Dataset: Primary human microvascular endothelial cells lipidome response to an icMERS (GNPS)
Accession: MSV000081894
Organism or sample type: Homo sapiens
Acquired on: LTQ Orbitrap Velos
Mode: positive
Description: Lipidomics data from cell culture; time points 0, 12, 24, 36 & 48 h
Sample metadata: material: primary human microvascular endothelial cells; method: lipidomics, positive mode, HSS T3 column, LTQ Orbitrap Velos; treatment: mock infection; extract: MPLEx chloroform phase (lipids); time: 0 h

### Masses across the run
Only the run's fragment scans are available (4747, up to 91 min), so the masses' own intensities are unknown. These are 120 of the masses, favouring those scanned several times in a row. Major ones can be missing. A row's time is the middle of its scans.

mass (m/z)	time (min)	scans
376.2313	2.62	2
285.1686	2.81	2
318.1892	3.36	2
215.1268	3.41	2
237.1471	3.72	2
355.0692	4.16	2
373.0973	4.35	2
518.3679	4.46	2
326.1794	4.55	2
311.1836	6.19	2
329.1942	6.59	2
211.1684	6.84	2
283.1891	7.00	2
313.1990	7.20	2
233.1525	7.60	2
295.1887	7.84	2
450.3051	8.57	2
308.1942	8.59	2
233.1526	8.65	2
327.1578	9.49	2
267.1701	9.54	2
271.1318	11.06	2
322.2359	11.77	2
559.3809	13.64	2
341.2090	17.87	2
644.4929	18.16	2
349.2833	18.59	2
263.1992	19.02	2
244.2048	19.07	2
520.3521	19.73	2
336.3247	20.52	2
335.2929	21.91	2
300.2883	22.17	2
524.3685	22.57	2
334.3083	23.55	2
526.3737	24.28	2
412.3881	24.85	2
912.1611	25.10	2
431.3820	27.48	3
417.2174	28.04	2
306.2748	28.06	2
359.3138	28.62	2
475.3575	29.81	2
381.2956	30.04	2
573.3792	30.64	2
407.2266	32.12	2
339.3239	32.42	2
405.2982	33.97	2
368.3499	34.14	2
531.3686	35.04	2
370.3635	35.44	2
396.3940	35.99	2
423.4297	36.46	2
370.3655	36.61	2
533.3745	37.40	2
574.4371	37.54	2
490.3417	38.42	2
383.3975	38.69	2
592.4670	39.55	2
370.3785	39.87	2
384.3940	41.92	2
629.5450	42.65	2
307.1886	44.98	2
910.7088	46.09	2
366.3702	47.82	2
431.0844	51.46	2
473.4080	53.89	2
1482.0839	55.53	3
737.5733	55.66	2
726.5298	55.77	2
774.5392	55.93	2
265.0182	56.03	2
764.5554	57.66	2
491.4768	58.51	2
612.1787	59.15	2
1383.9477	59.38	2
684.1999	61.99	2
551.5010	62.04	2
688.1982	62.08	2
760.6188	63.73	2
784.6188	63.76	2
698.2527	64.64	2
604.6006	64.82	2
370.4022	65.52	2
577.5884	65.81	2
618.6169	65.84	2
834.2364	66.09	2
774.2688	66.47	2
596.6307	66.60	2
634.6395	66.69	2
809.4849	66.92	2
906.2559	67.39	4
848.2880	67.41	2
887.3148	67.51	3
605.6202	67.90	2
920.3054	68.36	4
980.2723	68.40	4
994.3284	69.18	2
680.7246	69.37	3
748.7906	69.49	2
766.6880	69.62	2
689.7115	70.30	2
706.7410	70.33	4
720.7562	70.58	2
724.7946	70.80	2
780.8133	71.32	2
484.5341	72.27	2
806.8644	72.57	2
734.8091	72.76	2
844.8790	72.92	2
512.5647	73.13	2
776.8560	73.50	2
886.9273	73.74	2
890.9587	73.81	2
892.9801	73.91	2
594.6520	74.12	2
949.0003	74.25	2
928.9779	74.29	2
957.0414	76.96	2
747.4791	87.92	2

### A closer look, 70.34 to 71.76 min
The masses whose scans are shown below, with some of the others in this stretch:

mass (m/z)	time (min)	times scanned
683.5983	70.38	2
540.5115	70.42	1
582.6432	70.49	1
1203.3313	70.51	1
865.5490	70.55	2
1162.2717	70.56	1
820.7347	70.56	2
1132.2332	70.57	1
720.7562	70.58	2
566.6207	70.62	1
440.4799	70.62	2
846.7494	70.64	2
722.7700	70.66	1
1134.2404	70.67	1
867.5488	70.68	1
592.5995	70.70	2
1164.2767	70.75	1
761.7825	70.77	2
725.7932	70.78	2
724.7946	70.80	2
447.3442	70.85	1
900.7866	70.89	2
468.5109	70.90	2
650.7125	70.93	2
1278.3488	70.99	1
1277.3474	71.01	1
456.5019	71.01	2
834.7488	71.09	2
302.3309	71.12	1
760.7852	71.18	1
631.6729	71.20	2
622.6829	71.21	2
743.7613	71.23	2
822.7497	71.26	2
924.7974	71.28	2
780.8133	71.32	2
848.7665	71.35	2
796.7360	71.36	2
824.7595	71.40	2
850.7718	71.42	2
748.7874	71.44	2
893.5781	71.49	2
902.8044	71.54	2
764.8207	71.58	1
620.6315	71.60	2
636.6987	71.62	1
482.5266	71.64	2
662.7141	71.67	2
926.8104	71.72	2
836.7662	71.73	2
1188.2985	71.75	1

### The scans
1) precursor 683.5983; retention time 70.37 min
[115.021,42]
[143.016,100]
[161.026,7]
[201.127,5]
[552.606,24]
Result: C42H83O4S+; most likely C42H82O4S as [M+H]+. No structure assigned. (p = 0.73).
Candidates for C42H82O4S [M+H]+, with the chance of each:
  octadecyl 3-(3-octadecoxy-3-oxopropyl)sulfanylpropanoate, CCCCCCCCCCCCCCCCCCOC(=O)CCSCCC(=O)OCCCCCCCCCCCCCCCCCC, p=45%
  CC(C)CCCCCCCCCCCCCCCOC(=O)CCSCCC(=O)OCCCCCCCCCCCCCCCC(C)C, p=4%
  not listed, p=51%
Annotated peaks:
  201.127: C14H17O+
  161.026: C6H9O3S+
  143.016: C6H7O2S+
  115.021: C5H7OS+

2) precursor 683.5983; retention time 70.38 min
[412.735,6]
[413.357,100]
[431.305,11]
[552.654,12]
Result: Tentative composition C42H83O4S+. A better scan would help confirm this. Much of the strong signal is not assigned to this ion.

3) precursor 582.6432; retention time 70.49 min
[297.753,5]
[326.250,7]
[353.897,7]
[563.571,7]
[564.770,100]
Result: Likely inorganic or metal-containing ion. (p = 0.65)

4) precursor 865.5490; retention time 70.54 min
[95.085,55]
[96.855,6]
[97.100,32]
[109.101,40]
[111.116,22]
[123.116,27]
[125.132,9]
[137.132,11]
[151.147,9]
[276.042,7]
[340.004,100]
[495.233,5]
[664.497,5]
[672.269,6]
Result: By mass alone: 151.147 C11H19+, 137.132 C10H17+, 125.132 C9H17+, 123.116 C9H15+, 111.116 C8H15+, 109.101 C8H13+, 97.100 C7H13+, 95.085 C7H11+.

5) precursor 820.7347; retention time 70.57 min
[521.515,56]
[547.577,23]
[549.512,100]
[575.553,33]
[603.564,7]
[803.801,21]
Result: Composition C51H98NO6+; not identified further. A better scan would help confirm this. (p = 0.98)

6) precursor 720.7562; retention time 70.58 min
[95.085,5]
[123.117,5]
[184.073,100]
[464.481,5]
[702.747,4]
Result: By mass alone: 123.117 C9H15+, 95.085 C7H11+.

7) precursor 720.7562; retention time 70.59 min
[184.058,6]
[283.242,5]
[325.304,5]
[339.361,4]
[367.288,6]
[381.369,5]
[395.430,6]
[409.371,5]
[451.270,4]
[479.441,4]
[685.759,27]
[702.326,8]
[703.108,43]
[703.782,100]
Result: Tentative composition C48H98NO2+. A better scan would help confirm this. Much of the strong signal is not assigned to this ion.

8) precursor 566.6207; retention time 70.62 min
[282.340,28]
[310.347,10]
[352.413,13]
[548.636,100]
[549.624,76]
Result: Tentative composition C38H80NO+.

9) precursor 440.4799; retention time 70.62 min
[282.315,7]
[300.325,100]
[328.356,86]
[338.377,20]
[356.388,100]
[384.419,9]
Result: Tentative composition C29H62NO+. This spectrum alone may not be enough to confirm it. (p = 0.64).
Annotated peaks:
  384.419: C25H54NO+ loss of C4H8
  356.388: C23H50NO+ loss of C6H12
  338.377: C23H48N+
  328.356: C21H46NO+
  300.325: C19H42NO+
  282.315: C19H40N+

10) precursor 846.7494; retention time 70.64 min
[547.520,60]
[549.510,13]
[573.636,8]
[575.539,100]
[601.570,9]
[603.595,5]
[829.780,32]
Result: Tentative composition C53H100NO6+.
Annotated peaks:
  575.539: C38H71O3+

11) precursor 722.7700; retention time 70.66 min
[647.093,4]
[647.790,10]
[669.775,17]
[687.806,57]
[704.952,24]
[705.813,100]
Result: Tentative composition C48H100NO2+. A better scan would help confirm this. Much of the strong signal is not assigned to this ion.

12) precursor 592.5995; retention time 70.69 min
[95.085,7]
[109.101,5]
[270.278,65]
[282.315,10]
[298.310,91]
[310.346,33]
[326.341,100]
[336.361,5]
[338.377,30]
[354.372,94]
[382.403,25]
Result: Tentative composition C39H78NO2+. (p = 0.90).
Annotated peaks:
  382.403: C25H52NO+
  354.372: C23H48NO+
  338.377: C23H48N+
  336.361: C23H46N+
  326.341: C21H44NO+
  310.346: C21H44N+
  298.310: C19H40NO+
  282.315: C19H40N+
  270.278: C17H36NO+
  109.101: C8H13+
  95.085: C7H11+

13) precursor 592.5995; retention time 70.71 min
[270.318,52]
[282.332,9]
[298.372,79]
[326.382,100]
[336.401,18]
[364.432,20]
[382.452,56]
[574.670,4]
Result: Tentative composition C39H78NO2+. A better scan would help confirm this.

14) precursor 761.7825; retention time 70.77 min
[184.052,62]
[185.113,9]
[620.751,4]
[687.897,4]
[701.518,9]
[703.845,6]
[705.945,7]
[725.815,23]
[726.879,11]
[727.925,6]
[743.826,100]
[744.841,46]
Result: Tentative composition C50H101N2O2+. This ion alone may not settle the call.

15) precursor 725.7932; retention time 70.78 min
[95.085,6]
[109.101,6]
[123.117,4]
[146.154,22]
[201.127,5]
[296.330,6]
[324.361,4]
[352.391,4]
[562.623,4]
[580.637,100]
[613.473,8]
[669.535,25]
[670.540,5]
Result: By mass alone: 146.154 C8H20NO+, 109.101 C8H13+, 95.085 C7H11+.

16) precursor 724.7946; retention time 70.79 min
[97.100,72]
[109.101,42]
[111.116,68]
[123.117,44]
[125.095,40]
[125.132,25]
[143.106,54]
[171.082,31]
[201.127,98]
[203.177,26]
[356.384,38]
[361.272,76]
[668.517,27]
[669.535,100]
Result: By mass alone: 143.106 C8H15O2+, 125.132 C9H17+, 123.117 C9H15+, 111.116 C8H15+, 109.101 C8H13+, 97.100 C7H13+.

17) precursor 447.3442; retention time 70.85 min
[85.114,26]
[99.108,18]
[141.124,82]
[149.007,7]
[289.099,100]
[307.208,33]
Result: Tentative composition C28H47O4+. A better scan would help confirm this. Much of the strong signal is not assigned to this ion.

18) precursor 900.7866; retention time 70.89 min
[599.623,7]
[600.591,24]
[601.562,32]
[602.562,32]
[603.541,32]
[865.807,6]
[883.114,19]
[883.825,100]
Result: Composition C57H104NO6+; not identified further. (p = 0.91) Class: Glycerolipids. What was isolated is the M+2 isotope of that ion.

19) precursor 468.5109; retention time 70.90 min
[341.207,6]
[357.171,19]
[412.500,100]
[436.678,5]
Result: Composition C31H66NO+; not identified further. A better scan would help confirm this.

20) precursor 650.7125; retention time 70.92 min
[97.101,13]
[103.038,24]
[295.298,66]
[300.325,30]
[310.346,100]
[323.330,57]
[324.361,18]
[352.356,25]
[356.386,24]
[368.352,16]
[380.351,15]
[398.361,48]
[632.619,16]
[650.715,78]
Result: Tentative composition C44H92NO+. A better scan would help confirm this. (p = 0.76).
Annotated peaks:
  650.715: C44H92NO+ (precursor)
  356.386: C23H50NO+
  324.361: C22H46N+
  323.330: C22H43O+
  310.346: C21H44N+
  300.325: C19H42NO+
  295.298: C20H39O+
  97.101: C7H13+

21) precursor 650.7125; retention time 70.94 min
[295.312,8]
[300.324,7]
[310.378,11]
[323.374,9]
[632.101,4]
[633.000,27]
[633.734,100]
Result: Tentative composition C44H92NO+. A better scan would help confirm this.

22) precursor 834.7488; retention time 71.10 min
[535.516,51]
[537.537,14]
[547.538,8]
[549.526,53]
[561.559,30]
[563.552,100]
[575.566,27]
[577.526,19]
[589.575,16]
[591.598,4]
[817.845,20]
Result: Composition C52H100NO6+; not identified further. A better scan would help confirm this.

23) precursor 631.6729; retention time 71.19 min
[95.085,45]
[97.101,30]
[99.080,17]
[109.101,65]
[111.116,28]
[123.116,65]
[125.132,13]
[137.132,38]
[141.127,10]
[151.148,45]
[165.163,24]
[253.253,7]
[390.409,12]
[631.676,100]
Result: Tentative composition C44H87O+. (p = 0.59).
Annotated peaks:
  631.676: C44H87O+ (precursor)
  253.253: C17H33O+
  165.163: C12H21+
  151.148: C11H19+
  141.127: C9H17O+
  137.132: C10H17+
  125.132: C9H17+
  123.116: C9H15+
  111.116: C8H15+
  109.101: C8H13+
  99.080: C6H11O+
  97.101: C7H13+
  95.085: C7H11+

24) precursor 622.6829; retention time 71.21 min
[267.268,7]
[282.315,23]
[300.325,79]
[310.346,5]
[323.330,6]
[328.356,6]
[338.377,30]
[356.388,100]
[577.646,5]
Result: Tentative formulas, best first: C42H88NO+, score 0.83. Assuming C42H88NO+: assigned product ions: 356.388 C23H50NO+, 338.377 C23H48N+, 328.356 C21H46NO+, 323.330 C22H43O+, 310.346 C21H44N+, 300.325 C19H42NO+, 282.315 C19H40N+, 267.268 C18H35O+.

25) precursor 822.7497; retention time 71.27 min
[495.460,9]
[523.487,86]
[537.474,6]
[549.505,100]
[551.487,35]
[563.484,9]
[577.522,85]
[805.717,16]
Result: Tentative composition C51H100NO6+. A better scan would help confirm this.

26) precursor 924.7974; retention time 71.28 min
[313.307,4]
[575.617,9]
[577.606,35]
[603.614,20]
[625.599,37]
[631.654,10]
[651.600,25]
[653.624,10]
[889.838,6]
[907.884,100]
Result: Tentative composition C59H106NO6+.

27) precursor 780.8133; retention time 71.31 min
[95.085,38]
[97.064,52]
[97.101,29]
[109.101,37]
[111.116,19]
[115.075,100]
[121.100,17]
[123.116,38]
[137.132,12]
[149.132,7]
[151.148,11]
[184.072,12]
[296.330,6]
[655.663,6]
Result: By mass alone: 151.148 C11H19+, 149.132 C11H17+, 137.132 C10H17+, 123.116 C9H15+, 121.100 C9H13+, 115.075 C6H11O2+, 111.116 C8H15+, 109.101 C8H13+, 97.101 C7H13+, 95.085 C7H11+.

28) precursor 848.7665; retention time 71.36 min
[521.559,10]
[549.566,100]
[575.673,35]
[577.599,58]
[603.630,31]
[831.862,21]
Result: Tentative composition C53H102NO6+.

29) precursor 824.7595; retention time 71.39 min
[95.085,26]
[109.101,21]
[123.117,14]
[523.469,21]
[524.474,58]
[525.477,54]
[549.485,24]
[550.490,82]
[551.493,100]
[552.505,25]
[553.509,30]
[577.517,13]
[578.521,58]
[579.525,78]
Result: Tentative composition C51H100NO6+. What was isolated is the M+2 isotope of that ion.

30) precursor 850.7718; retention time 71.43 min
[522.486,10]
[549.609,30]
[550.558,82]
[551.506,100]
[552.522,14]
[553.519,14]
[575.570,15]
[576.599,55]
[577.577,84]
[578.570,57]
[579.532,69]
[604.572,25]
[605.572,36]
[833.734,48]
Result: Tentative composition C53H102NO6+. What was isolated is the M+2 isotope of that ion.

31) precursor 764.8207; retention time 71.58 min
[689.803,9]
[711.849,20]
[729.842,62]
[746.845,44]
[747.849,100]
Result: Tentative composition C51H106NO2+. A better scan would help confirm this. Much of the strong signal is not assigned to this ion.

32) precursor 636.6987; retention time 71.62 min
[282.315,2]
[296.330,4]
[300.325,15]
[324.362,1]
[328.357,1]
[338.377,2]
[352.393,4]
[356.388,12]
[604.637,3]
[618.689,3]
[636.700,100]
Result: Tentative composition C43H90NO+. (p = 0.66).
Annotated peaks:
  636.700: C43H90NO+ (precursor)
  618.689: C43H88N+ loss of H2O
  356.388: C23H50NO+
  352.393: C24H50N+
  338.377: C23H48N+
  328.357: C21H46NO+
  324.362: C22H46N+
  300.325: C19H42NO+
  296.330: C20H42N+
  282.315: C19H40N+

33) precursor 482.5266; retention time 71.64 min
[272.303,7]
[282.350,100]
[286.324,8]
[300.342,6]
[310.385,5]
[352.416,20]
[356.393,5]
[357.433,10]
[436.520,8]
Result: Composition C32H68NO+; not identified further. A better scan would help confirm this. Much of the strong signal is not assigned to this ion.

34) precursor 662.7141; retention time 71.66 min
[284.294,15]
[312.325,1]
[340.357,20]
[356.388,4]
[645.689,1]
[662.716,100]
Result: Tentative composition C45H92NO+. (p = 0.67).
Annotated peaks:
  662.716: C45H92NO+ (precursor)
  645.689: C45H89O+ loss of NH3
  356.388: C23H50NO+
  340.357: C22H46NO+
  312.325: C20H42NO+
  284.294: C18H38NO+

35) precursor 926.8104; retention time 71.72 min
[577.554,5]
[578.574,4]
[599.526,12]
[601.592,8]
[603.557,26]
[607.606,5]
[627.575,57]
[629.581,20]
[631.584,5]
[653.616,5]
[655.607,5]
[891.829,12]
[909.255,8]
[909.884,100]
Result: Tentative composition C59H108NO6+.

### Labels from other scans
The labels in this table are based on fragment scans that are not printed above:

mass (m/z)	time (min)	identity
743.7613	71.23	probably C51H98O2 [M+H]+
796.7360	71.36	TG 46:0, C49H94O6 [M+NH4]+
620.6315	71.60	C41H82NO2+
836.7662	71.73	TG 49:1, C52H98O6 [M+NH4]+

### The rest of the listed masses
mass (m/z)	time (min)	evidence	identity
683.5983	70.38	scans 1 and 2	probably C42H82O4S [M+H]+
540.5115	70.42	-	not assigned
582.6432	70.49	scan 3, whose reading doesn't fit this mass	not assigned
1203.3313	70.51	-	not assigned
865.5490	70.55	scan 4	not assigned
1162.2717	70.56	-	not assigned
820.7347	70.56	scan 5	probably C51H98NO6+
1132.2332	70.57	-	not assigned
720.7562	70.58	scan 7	tentatively C48H98NO2+ (the spectrum may be mixed)
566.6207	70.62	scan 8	tentatively C38H80NO+
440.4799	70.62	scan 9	tentatively C29H62NO+
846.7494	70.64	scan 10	tentatively C53H100NO6+
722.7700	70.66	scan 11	tentatively C48H100NO2+ (the spectrum may be mixed)
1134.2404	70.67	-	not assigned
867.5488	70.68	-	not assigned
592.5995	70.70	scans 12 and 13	tentatively C39H78NO2+
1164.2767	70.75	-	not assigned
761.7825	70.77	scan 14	tentatively C50H101N2O2+
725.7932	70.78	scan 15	not assigned
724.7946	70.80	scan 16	not assigned
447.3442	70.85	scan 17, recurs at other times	tentatively C28H47O4+ (the spectrum may be mixed) (perhaps background, or a peak's tail)
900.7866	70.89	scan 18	perhaps an isotope peak of C57H104NO6+
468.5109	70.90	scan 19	probably C31H66NO+
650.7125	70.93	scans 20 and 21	tentatively C44H92NO+
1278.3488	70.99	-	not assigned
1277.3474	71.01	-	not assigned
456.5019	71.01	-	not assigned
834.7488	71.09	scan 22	probably C52H100NO6+
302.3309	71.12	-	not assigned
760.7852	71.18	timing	probably [M+NH4]+ of the molecule that gives 743.7613 (C51H98O2)
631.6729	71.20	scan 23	tentatively C44H87O+
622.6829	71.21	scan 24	not assigned
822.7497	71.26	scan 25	tentatively C51H100NO6+
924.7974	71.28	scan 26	tentatively C59H106NO6+
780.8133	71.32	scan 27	not assigned
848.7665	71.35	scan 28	tentatively C53H102NO6+
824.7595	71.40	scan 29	perhaps an isotope peak of C51H100NO6+
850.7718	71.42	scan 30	perhaps an isotope peak of C53H102NO6+
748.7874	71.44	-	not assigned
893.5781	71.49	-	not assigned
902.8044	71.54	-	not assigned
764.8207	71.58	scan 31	tentatively C51H106NO2+ (the spectrum may be mixed)
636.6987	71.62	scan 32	tentatively C43H90NO+
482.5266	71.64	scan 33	probably C32H68NO+ (the spectrum may be mixed)
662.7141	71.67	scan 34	tentatively C45H92NO+
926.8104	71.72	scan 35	tentatively C59H108NO6+
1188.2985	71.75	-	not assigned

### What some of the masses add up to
- At 71.23 min, 2 masses probably come from one molecule, C51H98O2: 743.7613 [M+H]+ and 760.7852 [M+NH4]+.